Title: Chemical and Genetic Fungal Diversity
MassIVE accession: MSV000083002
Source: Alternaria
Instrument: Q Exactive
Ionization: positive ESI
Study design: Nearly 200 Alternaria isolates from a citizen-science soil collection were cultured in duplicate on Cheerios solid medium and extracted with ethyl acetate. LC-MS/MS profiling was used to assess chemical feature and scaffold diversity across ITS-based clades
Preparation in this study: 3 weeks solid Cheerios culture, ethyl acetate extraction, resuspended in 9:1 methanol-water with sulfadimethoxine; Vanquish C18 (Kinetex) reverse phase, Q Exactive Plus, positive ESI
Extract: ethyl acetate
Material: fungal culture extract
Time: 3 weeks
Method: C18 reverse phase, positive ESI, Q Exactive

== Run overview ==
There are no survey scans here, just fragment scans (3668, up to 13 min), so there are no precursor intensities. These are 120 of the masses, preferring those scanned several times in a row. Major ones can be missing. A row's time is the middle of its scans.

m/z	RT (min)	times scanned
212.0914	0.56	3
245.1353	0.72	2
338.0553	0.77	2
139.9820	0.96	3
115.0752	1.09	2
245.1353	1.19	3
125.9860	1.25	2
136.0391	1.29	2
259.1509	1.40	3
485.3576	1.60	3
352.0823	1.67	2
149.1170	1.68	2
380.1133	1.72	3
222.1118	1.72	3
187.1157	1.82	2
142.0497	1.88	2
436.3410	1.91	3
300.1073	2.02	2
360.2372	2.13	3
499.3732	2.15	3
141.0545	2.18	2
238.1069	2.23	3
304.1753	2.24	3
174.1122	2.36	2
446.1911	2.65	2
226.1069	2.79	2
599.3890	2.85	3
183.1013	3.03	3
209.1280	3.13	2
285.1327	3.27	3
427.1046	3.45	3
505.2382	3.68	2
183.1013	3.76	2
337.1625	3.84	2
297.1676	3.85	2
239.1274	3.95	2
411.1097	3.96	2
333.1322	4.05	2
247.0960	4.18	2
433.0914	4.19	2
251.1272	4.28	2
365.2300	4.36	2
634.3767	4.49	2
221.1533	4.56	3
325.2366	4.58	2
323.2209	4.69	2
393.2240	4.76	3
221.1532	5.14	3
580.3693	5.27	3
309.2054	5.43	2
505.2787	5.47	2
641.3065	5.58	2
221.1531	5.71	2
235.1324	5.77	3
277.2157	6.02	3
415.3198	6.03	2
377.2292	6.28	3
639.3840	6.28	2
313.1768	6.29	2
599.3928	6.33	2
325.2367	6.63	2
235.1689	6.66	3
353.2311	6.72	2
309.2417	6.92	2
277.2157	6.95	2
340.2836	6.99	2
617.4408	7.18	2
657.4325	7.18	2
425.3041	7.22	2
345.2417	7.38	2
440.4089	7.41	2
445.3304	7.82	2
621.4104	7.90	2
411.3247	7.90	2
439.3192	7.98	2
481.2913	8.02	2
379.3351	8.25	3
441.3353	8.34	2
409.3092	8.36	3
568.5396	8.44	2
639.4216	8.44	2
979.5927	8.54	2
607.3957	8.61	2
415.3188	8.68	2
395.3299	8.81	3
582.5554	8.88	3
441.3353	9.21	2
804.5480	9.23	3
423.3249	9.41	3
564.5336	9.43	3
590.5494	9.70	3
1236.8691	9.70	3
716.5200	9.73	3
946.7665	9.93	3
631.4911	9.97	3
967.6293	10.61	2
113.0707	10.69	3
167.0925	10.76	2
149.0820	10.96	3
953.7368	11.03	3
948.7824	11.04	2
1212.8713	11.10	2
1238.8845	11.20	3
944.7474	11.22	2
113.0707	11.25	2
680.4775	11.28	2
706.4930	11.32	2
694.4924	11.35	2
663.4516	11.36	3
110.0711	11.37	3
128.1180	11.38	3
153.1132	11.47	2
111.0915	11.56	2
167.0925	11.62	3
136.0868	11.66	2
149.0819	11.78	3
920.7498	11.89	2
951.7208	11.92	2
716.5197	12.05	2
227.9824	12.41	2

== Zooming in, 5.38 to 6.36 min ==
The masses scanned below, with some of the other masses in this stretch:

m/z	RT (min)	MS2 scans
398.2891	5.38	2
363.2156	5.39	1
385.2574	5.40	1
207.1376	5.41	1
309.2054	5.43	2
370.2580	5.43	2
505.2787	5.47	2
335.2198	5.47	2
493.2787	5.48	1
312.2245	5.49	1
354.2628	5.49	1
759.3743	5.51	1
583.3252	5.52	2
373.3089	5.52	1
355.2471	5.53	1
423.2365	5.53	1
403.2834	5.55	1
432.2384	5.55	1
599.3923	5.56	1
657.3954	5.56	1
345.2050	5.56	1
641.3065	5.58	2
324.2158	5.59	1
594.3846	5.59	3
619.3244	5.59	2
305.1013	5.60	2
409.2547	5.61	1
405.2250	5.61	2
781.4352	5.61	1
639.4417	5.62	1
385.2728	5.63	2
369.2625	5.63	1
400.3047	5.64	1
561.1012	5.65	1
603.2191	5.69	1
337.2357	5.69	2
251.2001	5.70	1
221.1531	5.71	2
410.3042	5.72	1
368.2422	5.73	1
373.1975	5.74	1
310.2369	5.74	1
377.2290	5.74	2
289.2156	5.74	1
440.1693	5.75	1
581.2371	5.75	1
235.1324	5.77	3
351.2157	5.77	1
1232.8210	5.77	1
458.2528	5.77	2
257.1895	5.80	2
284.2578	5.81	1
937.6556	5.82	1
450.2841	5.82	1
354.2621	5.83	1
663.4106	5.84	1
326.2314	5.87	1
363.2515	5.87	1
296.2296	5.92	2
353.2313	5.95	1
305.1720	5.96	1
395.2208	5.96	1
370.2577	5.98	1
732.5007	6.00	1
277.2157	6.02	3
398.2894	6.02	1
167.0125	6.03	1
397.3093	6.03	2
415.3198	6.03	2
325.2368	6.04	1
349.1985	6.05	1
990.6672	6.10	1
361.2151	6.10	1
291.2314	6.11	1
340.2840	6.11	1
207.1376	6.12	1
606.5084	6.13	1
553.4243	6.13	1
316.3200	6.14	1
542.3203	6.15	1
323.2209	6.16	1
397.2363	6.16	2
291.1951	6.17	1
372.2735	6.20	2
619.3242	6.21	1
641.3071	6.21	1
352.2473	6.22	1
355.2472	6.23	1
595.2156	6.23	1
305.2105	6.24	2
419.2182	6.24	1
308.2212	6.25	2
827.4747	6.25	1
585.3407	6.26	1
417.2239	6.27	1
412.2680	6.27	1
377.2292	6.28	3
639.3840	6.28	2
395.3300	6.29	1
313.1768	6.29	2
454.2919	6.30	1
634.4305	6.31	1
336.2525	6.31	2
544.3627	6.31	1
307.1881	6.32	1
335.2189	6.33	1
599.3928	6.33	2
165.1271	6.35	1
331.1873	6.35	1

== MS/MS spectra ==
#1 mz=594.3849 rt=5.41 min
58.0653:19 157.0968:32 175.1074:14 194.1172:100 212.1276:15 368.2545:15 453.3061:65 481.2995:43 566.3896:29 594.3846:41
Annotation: Ion C30H52N5O7+, likely [M+H]+ of C30H51N5O7; structure open. Class: Peptidomimetics.
Possible structures for C30H51N5O7 [M+H]+ (probability): Destruxin B, CCC(C)C1N=C(O)C2CCCN2C(=O)C(CC(C)C)OC(=O)CCN=C(O)C(C)N(C)C(=O)C(C(C)C)N(C)C1=O (11%); Bursaphelocide-B, CCC(C)C1N=C(O)C2CCCN2C(=O)C(C(C)CC)OC(=O)CCN=C(O)C(C)N(C)C(=O)C(C(C)C)N(C)C1=O (4%); other (85%)
Fragment ions: 594.3846 precursor; 566.3896 C29H52N5O6+; 481.2995 C24H41N4O6+; 453.3061 C23H41N4O5+; 368.2545 C19H34N3O4+; 212.1276 C11H18NO3+; 194.1172 C11H16NO2+; 175.1074 C7H15N2O3+; 157.0968 C7H13N2O2+; 58.0653 C3H8N+

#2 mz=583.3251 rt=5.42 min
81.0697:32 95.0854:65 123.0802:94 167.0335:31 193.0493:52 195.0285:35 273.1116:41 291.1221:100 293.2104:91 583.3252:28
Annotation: Ion formula C34H47O8+; adduct and structure open.
Fragment ions: 583.3252 precursor; 293.2104 C18H29O3+; 291.1221 C16H19O5+; 273.1116 C16H17O4+; 195.0285 C9H7O5+; 193.0493 C10H9O4+; 167.0335 C8H7O4+; 123.0802 C8H11O+; 95.0854 C7H11+; 81.0697 C6H9+

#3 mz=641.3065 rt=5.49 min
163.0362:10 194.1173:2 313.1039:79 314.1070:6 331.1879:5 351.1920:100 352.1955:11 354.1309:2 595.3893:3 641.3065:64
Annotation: Ion C37H46NaO8+, likely [M+Na]+ of C37H46O8; structure open. A better scan would help confirm this.
Fragment ions: 641.3065 precursor; 351.1920 C21H28NaO3+; 331.1879 C18H28NaO4+; 313.1039 C16H18NaO5+; 163.0362 C7H8NaO3+

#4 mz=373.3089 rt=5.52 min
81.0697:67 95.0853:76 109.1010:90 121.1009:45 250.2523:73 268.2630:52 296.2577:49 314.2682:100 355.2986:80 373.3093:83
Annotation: Ion formula C25H41O2+; adduct and structure open.
Fragment ions: 373.3093 precursor; 355.2986 C25H39O+; 109.1010 C8H13+; 95.0853 C7H11+; 81.0697 C6H9+

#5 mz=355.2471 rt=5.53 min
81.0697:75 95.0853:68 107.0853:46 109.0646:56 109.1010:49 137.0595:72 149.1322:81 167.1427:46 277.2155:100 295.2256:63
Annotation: Ion C20H35O5+, likely [M+H]+ of C20H34O5; structure open.
Fragment ions: 295.2256 C18H31O3+; 277.2155 C18H29O2+; 167.1427 C11H19O+; 149.1322 C11H17+; 137.0595 C8H9O2+; 109.1010 C8H13+; 109.0646 C7H9O+; 107.0853 C8H11+; 95.0853 C7H11+; 81.0697 C6H9+

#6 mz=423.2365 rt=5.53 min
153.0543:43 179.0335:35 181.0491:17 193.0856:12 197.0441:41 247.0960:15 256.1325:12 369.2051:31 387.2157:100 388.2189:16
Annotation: Ion C23H35O7+, likely [M+H]+ of C23H34O7; structure open.
Fragment ions: 387.2157 C23H31O5+; 369.2051 C23H29O4+; 247.0960 C14H15O4+; 197.0441 C9H9O5+; 193.0856 C11H13O3+; 181.0491 C9H9O4+; 179.0335 C9H7O4+; 153.0543 C8H9O3+

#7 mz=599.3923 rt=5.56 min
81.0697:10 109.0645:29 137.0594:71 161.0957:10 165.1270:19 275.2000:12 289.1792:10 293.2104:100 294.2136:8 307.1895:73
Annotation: Ion formula C36H55O7+; adduct and structure open.
Fragment ions: 307.1895 C18H27O4+; 293.2104 C18H29O3+; 289.1792 C18H25O3+; 275.2000 C18H27O2+; 165.1270 C11H17O+; 161.0957 C11H13O+; 137.0594 C8H9O2+; 109.0645 C7H9O+; 81.0697 C6H9+

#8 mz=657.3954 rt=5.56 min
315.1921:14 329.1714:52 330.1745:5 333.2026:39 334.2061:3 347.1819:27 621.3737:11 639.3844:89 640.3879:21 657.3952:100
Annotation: Ion C36H58NaO9+, likely [M+Na]+ of C36H58O9; structure open.
Fragment ions: 657.3952 precursor; 639.3844 C36H56NaO8+; 347.1819 C18H28NaO5+; 333.2026 C18H30NaO4+; 329.1714 C18H26NaO4+; 315.1921 C18H28NaO3+

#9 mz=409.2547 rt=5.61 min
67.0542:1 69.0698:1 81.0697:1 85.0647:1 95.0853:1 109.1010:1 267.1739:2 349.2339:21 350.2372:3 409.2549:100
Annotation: Ion C21H38NaO6+, likely [M+Na]+ of C21H38O6; structure open. Class: Fatty Acyls.
Possible structures for C21H38O6 [M+Na]+ (probability): CCCCCC1OC(C(CCCCCCCC(=O)OC)OC(C)=O)CC1O (5%); 8-acetyloxy-2,2,14,14-tetramethylpentadecanedioic acid, CC(=O)OC(CCCCCC(C)(C)C(=O)O)CCCCCC(C)(C)C(=O)O (5%); other (90%)
Fragment ions: 409.2549 precursor; 349.2339 C19H34NaO4+; 267.1739 C19H23O+; 85.0647 C5H9O+; 81.0697 C6H9+

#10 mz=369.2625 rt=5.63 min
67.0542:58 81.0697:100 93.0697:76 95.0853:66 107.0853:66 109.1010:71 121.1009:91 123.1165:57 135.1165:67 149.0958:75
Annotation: Level 3: related to MG 18:3, with +O (+15.9949 Da). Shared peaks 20, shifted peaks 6. Likely C21H36O5, observed as [M+H]+. Treat the relationship as a lead only.
Fragment ions: 149.0958 C10H13O+; 135.1165 C10H15+; 123.1165 C9H15+; 109.1010 C8H13+; 107.0853 C8H11+; 95.0853 C7H11+; 93.0697 C7H9+; 81.0697 C6H9+; 67.0542 C5H7+

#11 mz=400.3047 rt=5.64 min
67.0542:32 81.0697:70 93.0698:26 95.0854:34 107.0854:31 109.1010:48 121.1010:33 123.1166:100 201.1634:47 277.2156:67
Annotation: Tentative composition C22H42NO5+.
Fragment ions: 201.1634 C15H21+; 123.1166 C9H15+; 109.1010 C8H13+; 107.0854 C8H11+; 95.0854 C7H11+; 93.0698 C7H9+; 81.0697 C6H9+; 67.0542 C5H7+

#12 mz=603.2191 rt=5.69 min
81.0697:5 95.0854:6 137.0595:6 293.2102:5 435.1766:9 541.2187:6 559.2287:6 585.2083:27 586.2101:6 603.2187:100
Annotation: Tentative composition C32H36NaO10+.
Fragment ions: 603.2187 precursor; 585.2083 C32H34NaO9+; 559.2287 C31H36NaO8+; 541.2187 C31H34NaO7+; 435.1766 C24H28NaO6+; 293.2102 C18H29O3+; 137.0595 C8H9O2+; 95.0854 C7H11+; 81.0697 C6H9+

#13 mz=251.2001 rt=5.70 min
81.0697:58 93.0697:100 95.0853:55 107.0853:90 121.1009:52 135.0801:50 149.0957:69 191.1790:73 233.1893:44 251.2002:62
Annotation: Ion C16H27O2+, likely [M+H]+ of C16H26O2; structure open. Class: Fatty Acyls.
Fragment ions: 251.2002 precursor; 233.1893 C16H25O+; 191.1790 C14H23+; 149.0957 C10H13O+; 135.0801 C9H11O+; 107.0853 C8H11+; 95.0853 C7H11+; 93.0697 C7H9+; 81.0697 C6H9+

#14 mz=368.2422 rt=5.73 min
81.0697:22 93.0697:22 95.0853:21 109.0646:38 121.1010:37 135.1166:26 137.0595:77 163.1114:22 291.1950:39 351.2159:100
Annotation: Ion formula C20H34NO5+; adduct and structure open.
Fragment ions: 351.2159 C20H31O5+; 291.1950 C18H27O3+; 163.1114 C11H15O+; 137.0595 C8H9O2+; 135.1166 C10H15+; 109.0646 C7H9O+; 95.0853 C7H11+; 93.0697 C7H9+; 81.0697 C6H9+

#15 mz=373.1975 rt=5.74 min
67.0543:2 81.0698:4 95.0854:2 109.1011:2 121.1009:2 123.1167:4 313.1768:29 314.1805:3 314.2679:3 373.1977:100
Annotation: Ion C20H30NaO5+, likely [M+Na]+ of C20H30O5; structure open.
Possible structures for C20H30O5 [M+Na]+ (probability): CCC=CCC1C(=O)C=CC1(CCCCCCCC(=O)O)OC(C)=O (8%); CCC=CCC1=C(CCCCC(CCC(=O)O)OC(C)=O)CCC1=O (5%); other (87%)
Fragment ions: 373.1977 precursor; 313.1768 C18H26NaO3+; 123.1167 C9H15+; 109.1011 C8H13+; 95.0854 C7H11+; 81.0698 C6H9+; 67.0543 C5H7+

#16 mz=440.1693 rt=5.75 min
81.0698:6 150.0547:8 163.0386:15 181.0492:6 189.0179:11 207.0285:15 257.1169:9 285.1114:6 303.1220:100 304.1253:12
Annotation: Tentative composition C24H26NO7+.
Fragment ions: 303.1220 C17H19O5+; 285.1114 C17H17O4+; 257.1169 C16H17O3+; 207.0285 C10H7O5+; 181.0492 C9H9O4+; 163.0386 C9H7O3+; 150.0547 C8H8NO2+; 81.0698 C6H9+

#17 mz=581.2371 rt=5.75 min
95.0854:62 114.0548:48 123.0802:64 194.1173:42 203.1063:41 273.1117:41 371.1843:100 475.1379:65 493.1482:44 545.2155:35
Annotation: Tentative composition C32H37O10+. A better scan would help confirm this.
Fragment ions: 545.2155 C32H33O8+; 493.1482 C27H25O9+; 371.1843 C22H27O5+; 273.1117 C16H17O4+; 203.1063 C13H15O2+; 123.0802 C8H11O+; 95.0854 C7H11+

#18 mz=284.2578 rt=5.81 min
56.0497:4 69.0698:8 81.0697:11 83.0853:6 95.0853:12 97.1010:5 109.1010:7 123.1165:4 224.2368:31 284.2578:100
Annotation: Ion C17H34NO2+, likely [M+H]+ of C17H33NO2; structure open.
Fragment ions: 284.2578 precursor; 224.2368 C15H30N+; 123.1165 C9H15+; 109.1010 C8H13+; 97.1010 C7H13+; 95.0853 C7H11+; 83.0853 C6H11+; 81.0697 C6H9+; 69.0698 C5H9+; 56.0497 C3H6N+

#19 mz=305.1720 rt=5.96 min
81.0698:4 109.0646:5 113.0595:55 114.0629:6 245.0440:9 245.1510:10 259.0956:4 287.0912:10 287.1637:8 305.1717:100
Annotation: Tentative composition C16H26NaO4+.
Fragment ions: 305.1717 precursor; 245.1510 C14H22NaO2+; 113.0595 C6H9O2+; 109.0646 C7H9O+; 81.0698 C6H9+

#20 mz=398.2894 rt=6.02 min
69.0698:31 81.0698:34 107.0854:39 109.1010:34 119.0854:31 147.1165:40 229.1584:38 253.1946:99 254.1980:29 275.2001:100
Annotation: Ion C22H40NO5+, likely [M+NH4]+ of C22H36O5; structure open.
Fragment ions: 253.1946 C19H25+; 147.1165 C11H15+; 119.0854 C9H11+; 109.1010 C8H13+; 107.0854 C8H11+; 81.0698 C6H9+; 69.0698 C5H9+

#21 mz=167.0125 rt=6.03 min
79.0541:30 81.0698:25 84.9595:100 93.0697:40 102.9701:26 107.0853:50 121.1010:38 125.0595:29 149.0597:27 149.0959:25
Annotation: Unassigned.

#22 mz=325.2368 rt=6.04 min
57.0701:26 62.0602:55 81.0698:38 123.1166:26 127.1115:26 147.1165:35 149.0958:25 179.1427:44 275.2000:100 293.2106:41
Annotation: Ion C19H33O4+, likely [M+H]+ of C19H32O4; structure open.
Fragment ions: 293.2106 C18H29O3+; 275.2000 C18H27O2+; 179.1427 C12H19O+; 149.0958 C10H13O+; 147.1165 C11H15+; 127.1115 C8H15O+; 123.1166 C9H15+; 81.0698 C6H9+; 57.0701 C4H9+

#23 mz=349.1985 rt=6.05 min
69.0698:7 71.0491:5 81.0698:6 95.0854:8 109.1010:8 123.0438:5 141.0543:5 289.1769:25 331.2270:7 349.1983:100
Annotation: Tentative composition C18H30NaO5+. This ion alone may not settle the call.
Fragment ions: 349.1983 precursor; 289.1769 C16H26NaO3+; 141.0543 C7H9O3+; 123.0438 C7H7O2+; 109.1010 C8H13+; 95.0854 C7H11+; 81.0698 C6H9+; 71.0491 C4H7O+; 69.0698 C5H9+

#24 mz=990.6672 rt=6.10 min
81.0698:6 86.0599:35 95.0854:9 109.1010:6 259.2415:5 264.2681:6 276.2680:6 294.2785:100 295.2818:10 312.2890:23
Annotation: Fragments with one fitting formula: 109.1010 C8H13+, 95.0854 C7H11+, 86.0599 C4H8NO+, 81.0698 C6H9+.

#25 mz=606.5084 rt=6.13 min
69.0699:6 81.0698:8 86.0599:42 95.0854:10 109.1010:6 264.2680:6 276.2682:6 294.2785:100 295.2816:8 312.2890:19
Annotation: Tentative composition C37H68NO5+. This spectrum alone may not be enough to confirm it.
Fragment ions: 312.2890 C19H38NO2+; 294.2785 C19H36NO+; 276.2682 C19H34N+; 264.2680 C18H34N+; 109.1010 C8H13+; 95.0854 C7H11+; 81.0698 C6H9+; 69.0699 C5H9+

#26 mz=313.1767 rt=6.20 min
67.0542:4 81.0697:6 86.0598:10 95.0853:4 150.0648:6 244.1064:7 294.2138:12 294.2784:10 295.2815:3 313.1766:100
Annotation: Ion C18H26NaO3+, likely [M+Na]+ of C18H26O3; structure open.
Fragment ions: 313.1766 precursor; 244.1064 C13H17NaO3+•; 95.0853 C7H11+; 81.0697 C6H9+; 67.0542 C5H7+

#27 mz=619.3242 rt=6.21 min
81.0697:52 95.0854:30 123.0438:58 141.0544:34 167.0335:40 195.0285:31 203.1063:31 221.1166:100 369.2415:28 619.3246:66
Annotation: Fragments with one fitting formula: 141.0544 C7H9O3+, 123.0438 C7H7O2+, 95.0854 C7H11+, 81.0697 C6H9+. Candidate ion formulas, none certain: C37H47O8+ 0.29.

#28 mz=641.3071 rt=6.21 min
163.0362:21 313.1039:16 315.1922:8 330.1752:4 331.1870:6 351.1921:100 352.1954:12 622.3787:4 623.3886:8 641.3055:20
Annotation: Ion C37H46NaO8+, likely [M+Na]+ of C37H46O8; structure open. A better scan would help confirm this.
Fragment ions: 641.3055 precursor; 351.1921 C21H28NaO3+; 331.1870 C18H28NaO4+; 315.1922 C18H28NaO3+; 313.1039 C16H18NaO5+; 163.0362 C7H8NaO3+

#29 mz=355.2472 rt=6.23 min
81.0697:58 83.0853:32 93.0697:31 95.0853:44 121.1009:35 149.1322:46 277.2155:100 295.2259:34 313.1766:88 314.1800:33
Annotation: Ion C20H35O5+, likely [M+H]+ of C20H34O5; structure open.
Fragment ions: 295.2259 C18H31O3+; 277.2155 C18H29O2+; 149.1322 C11H17+; 95.0853 C7H11+; 93.0697 C7H9+; 83.0853 C6H11+; 81.0697 C6H9+

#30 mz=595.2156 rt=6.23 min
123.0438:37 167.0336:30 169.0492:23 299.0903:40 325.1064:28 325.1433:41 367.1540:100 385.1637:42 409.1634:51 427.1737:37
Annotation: Candidate ion formulas, none certain: C32H35O11+ 0.88. If right, neutral C32H34O11, [M+H]+. If C32H35O11+: assigned product ions: 427.1737 C24H27O7+, 409.1634 C24H25O6+, 385.1637 C22H25O6+, 367.1540 C22H23O5+, 325.1433 C20H21O4+, 325.1064 C19H17O5+, 299.0903 C17H15O5+, 169.0492 C8H9O4+, 167.0336 C8H7O4+, 123.0438 C7H7O2+.

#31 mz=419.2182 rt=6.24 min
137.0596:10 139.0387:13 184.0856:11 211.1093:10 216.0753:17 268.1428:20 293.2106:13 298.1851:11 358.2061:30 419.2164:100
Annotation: Fragments with one fitting formula: 139.0387 C7H7O3+, 137.0596 C8H9O2+.

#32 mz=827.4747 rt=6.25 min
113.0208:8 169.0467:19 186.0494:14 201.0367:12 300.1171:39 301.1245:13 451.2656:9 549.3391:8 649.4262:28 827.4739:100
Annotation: Ion C41H72NaO15+, likely [M+Na]+ of C41H72O15; structure open. Class: Prenol lipids.
Possible structures for C41H72O15 [M+Na]+ (probability): CCC(C)CC(C)C=C(C)C(OC1OC(CO)C(O)C(O)C1O)C(C)C=C(C)C(O)C(C)C=C(C)C(O)C(C)C=C(C)C(=O)OC(C(O)CO)C(O)C(O)CO (4%); CCC(C)CC(C)C=C(C)C(OC1OC(CO)C(O)C(O)C1O)C(C)C=C(C)C(O)C(C)C=C(C)C(O)C(C)C=C(C)C(=O)OC(CO)C(O)C(O)C(O)CO (4%); CCC(C)CC(C)C=C(C)C(OC1OC(CO)C(O)C(O)C1O)C(C)C=C(C)C(O)C(C)C=C(C)C(O)C(C)C=C(C)C(=O)OCC(O)C(O)C(O)C(O)CO (4%); other (88%)
Fragment ions: 827.4739 precursor; 649.4262 C35H62NaO9+; 549.3391 C29H50NaO8+; 451.2656 C23H40NaO7+; 301.1245 C12H22NaO7+; 201.0367 C6H10NaO6+; 169.0467 C6H10NaO4+; 113.0208 C3H6NaO3+

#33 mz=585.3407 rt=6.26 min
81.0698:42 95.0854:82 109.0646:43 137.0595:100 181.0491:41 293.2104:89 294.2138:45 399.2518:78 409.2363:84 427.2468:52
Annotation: Tentative composition C34H49O8+.
Possible structures for C34H48O8 [M+H]+ (probability): CCC(C)C1OC2(CCC1C)CC1CC(CC=C(C)C(=O)C(C)C=CC=C3COC4C(O)C(C)=CC(C(=O)O1)C34O)O2 (10%); LL-F 28249beta, CC=C(C)C1OC2(CC3CC(CC=C(C)CC(C)C=CC=C4COC5C(O)C(C)=CC(C(=O)O3)C45O)O2)CC(O)C1C (7%); CC=C(C)C1OC2(CC3CC(CC=C(C)CC(C)C=CC=C4COC5C(O)C(C)=CC(C(=O)O3)C45O)O2)C(O)CC1C (5%); other (78%)
Fragment ions: 427.2468 C26H35O5+; 409.2363 C26H33O4+; 399.2518 C25H35O4+; 293.2104 C18H29O3+; 181.0491 C9H9O4+; 137.0595 C8H9O2+; 109.0646 C7H9O+; 95.0854 C7H11+; 81.0698 C6H9+

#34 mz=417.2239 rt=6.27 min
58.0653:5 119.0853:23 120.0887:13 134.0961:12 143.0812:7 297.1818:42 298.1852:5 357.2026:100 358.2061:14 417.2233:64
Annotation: Ion C22H34NaO6+, likely [M+Na]+ of C22H34O6; structure open.
Fragment ions: 417.2233 precursor; 357.2026 C20H30NaO4+; 297.1818 C18H26NaO2+; 119.0853 C9H11+

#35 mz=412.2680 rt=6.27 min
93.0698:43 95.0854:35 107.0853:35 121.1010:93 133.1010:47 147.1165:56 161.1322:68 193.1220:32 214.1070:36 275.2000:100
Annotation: Appears at about the same time as scan 34, and the two masses fit one molecule, C22H34O6, as [M+Na]+ there and [M+NH4]+ here. The ion is then C22H38NO6+.
Fragment ions: 275.2000 C18H27O2+; 214.1070 C10H16NO4+; 193.1220 C12H17O2+; 161.1322 C12H17+; 147.1165 C11H15+; 133.1010 C10H13+; 107.0853 C8H11+; 95.0854 C7H11+; 93.0698 C7H9+

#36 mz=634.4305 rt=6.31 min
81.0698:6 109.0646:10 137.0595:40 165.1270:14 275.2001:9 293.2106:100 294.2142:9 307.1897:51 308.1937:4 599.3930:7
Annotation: Ion C36H60NO8+, likely [M+NH4]+ of C36H56O8; structure open.
Fragment ions: 599.3930 C36H55O7+; 307.1897 C18H27O4+; 293.2106 C18H29O3+; 275.2001 C18H27O2+; 165.1270 C11H17O+; 137.0595 C8H9O2+; 109.0646 C7H9O+; 81.0698 C6H9+

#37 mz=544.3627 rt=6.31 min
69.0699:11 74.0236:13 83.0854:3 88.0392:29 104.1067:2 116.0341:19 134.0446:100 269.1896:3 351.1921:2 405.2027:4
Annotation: Tentative composition C32H50NO6+. A better scan would help confirm this.
Fragment ions: 134.0446 C4H8NO4+; 116.0341 C4H6NO3+; 88.0392 C3H6NO2+; 74.0236 C2H4NO2+; 69.0699 C5H9+

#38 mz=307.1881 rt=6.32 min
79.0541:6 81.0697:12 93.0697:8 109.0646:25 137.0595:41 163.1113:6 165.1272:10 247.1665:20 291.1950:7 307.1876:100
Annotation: Neutral losses: C2H4O2 to 247.1665. Fragments with one fitting formula: 165.1272 C11H17O+, 163.1113 C11H15O+, 109.0646 C7H9O+, 93.0697 C7H9+, 81.0697 C6H9+, 79.0541 C6H7+.

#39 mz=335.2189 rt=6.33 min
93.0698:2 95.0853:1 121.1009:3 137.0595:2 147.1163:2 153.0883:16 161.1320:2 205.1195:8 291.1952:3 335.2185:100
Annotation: Ion C18H32NaO4+, likely [M+Na]+ of C18H32O4; structure open.
Possible structures for C18H32O4 [M+Na]+ (probability): 11-heptanoyloxyundec-9-enoic acid, CCCCCCC(=O)OCC=CCCCCCCCC(=O)O (12%); CCCCCCC(=O)OOC(=O)C1CC(C)CCC1C(C)C (4%); Peniciginseng B, CCCCCC(O)C1CC=CC(CCCCCCC(=O)O)O1 (3%); other (81%)
Fragment ions: 335.2185 precursor; 205.1195 C11H18NaO2+; 161.1320 C12H17+; 153.0883 C7H14NaO2+; 147.1163 C11H15+; 137.0595 C8H9O2+; 95.0853 C7H11+; 93.0698 C7H9+

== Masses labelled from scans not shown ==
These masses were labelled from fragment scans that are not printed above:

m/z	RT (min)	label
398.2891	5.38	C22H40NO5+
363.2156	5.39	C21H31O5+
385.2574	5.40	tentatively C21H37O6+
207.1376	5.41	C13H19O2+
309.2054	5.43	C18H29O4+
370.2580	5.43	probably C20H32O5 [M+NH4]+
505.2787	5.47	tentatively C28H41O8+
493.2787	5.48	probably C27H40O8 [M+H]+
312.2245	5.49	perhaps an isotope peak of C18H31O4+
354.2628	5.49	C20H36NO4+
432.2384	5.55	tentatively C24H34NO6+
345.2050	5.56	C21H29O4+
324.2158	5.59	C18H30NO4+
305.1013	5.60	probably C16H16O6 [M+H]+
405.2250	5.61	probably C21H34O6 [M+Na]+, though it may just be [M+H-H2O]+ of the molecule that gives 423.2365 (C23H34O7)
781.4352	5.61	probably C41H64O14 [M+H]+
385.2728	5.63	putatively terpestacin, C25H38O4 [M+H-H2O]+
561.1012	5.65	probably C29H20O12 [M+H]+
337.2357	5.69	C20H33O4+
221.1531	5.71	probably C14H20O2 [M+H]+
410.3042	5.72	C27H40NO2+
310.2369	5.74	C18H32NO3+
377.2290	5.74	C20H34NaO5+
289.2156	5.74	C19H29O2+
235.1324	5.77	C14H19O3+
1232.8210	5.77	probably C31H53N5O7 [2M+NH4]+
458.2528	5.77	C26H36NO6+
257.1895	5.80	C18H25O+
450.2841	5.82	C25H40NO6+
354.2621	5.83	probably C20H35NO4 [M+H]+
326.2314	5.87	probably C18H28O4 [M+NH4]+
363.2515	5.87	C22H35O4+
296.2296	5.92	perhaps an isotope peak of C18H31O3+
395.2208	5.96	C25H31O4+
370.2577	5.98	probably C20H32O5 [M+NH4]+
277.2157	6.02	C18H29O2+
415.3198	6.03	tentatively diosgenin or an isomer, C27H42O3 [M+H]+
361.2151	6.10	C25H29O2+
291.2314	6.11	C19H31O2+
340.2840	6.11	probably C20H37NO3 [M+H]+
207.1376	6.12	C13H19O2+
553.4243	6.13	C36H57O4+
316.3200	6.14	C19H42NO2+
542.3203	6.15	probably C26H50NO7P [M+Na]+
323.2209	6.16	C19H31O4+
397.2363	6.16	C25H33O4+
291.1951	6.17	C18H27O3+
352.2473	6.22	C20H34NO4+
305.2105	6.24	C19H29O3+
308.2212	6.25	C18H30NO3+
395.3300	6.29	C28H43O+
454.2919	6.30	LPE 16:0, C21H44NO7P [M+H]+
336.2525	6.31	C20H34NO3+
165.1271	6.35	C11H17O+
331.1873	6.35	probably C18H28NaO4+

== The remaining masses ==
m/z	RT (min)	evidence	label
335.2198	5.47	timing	probably [M+H-H2O]+ of the molecule that gives 370.2580 (C20H32O5)
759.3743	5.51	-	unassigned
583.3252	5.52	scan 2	C34H47O8+
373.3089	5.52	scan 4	C25H41O2+
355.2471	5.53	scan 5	probably C20H34O5 [M+H]+
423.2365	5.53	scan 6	probably C23H34O7 [M+H]+
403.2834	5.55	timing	probably [M+H]+ of the molecule that gives 385.2728 (putatively terpestacin)
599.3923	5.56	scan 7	C36H55O7+
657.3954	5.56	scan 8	probably C36H58O9 [M+Na]+
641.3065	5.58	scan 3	probably C37H46O8 [M+Na]+
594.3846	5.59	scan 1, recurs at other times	probably C30H51N5O7 [M+H]+ (perhaps background, or a peak's tail)
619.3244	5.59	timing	probably [M+H]+ of the molecule that gives 641.3065 (C37H46O8)
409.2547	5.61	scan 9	probably C21H38O6 [M+Na]+
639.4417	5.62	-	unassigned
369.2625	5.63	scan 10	probably C21H36O5 [M+H]+
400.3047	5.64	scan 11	tentatively C22H42NO5+
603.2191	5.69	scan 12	tentatively C32H36NaO10+
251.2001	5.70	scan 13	probably C16H26O2 [M+H]+
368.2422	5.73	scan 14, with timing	probably [M+NH4]+ of the molecule that gives 373.1975 (C20H30O5)
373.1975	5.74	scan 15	probably C20H30O5 [M+Na]+
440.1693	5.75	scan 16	tentatively C24H26NO7+
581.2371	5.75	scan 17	tentatively C32H37O10+
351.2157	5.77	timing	probably [M+H]+ of the molecule that gives 373.1975 (C20H30O5)
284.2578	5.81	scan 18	probably C17H33NO2 [M+H]+
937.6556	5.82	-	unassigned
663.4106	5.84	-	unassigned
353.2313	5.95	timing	probably [M+H]+ of the molecule that gives 370.2577 (C20H32O5)
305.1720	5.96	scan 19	tentatively C16H26NaO4+
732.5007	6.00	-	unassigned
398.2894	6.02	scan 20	probably C22H36O5 [M+NH4]+
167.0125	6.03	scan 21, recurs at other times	unassigned (perhaps background, or a peak's tail)
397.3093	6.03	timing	probably [M+H-H2O]+ of the molecule that gives 415.3198 (tentatively diosgenin or an isomer)
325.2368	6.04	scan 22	probably C19H32O4 [M+H]+
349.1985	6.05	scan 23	tentatively C18H30NaO5+
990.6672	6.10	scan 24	unassigned
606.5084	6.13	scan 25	tentatively C37H68NO5+
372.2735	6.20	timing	probably [M+NH4]+ of the molecule that gives 355.2472 (C20H34O5)
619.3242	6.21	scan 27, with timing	probably [M+H]+ of the molecule that gives 641.3071 (C37H46O8)
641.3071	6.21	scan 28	probably C37H46O8 [M+Na]+
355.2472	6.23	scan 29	probably C20H34O5 [M+H]+
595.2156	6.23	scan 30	unassigned
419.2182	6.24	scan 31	unassigned
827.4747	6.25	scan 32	probably C41H72O15 [M+Na]+
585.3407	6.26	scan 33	tentatively C34H49O8+
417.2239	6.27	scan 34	probably C22H34O6 [M+Na]+
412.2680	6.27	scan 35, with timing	probably [M+NH4]+ of the molecule that gives 417.2239 (C22H34O6)
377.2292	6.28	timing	probably [M+Na]+ of the molecule that gives 355.2472 (C20H34O5)
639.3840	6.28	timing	probably [M+Na]+ of the molecule that gives 634.4305 (C36H56O8)
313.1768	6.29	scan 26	probably C18H26O3 [M+Na]+
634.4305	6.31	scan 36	probably C36H56O8 [M+NH4]+
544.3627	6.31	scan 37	tentatively C32H50NO6+
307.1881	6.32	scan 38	unassigned
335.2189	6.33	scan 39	probably C18H32O4 [M+Na]+
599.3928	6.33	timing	probably [M+H-H2O]+ of the molecule that gives 634.4305 (C36H56O8)

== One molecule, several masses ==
- At 5.43 min, 2 masses probably come from one molecule, C20H32O5: 370.2580 [M+NH4]+ and 335.2198 [M+H-H2O]+.
- At 5.58 min, 2 masses probably come from one molecule, C37H46O8: 641.3065 [M+Na]+ and 619.3244 [M+H]+.
- At 5.63 min, 2 masses probably come from one molecule, putatively terpestacin (C25H38O4): 385.2728 [M+H-H2O]+ and 403.2834 [M+H]+.
- At 5.74 min, 3 masses probably come from one molecule, C20H30O5: 373.1975 [M+Na]+, 351.2157 [M+H]+ and 368.2422 [M+NH4]+.
- At 5.98 min, 2 masses probably come from one molecule, C20H32O5: 370.2577 [M+NH4]+ and 353.2313 [M+H]+.
- At 6.03 min, 2 masses probably come from one molecule, tentatively diosgenin or an isomer (C27H42O3): 415.3198 [M+H]+ and 397.3093 [M+H-H2O]+.
- At 6.21 min, 2 masses probably come from one molecule, C37H46O8: 641.3071 [M+Na]+ and 619.3242 [M+H]+.
- At 6.23 min, 3 masses probably come from one molecule, C20H34O5: 355.2472 [M+H]+, 377.2292 [M+Na]+ and 372.2735 [M+NH4]+.
- At 6.27 min, 2 masses probably come from one molecule, C22H34O6: 417.2239 [M+Na]+ and 412.2680 [M+NH4]+.
- At 6.31 min, 3 masses probably come from one molecule, C36H56O8: 634.4305 [M+NH4]+, 639.3840 [M+Na]+ and 599.3928 [M+H-H2O]+.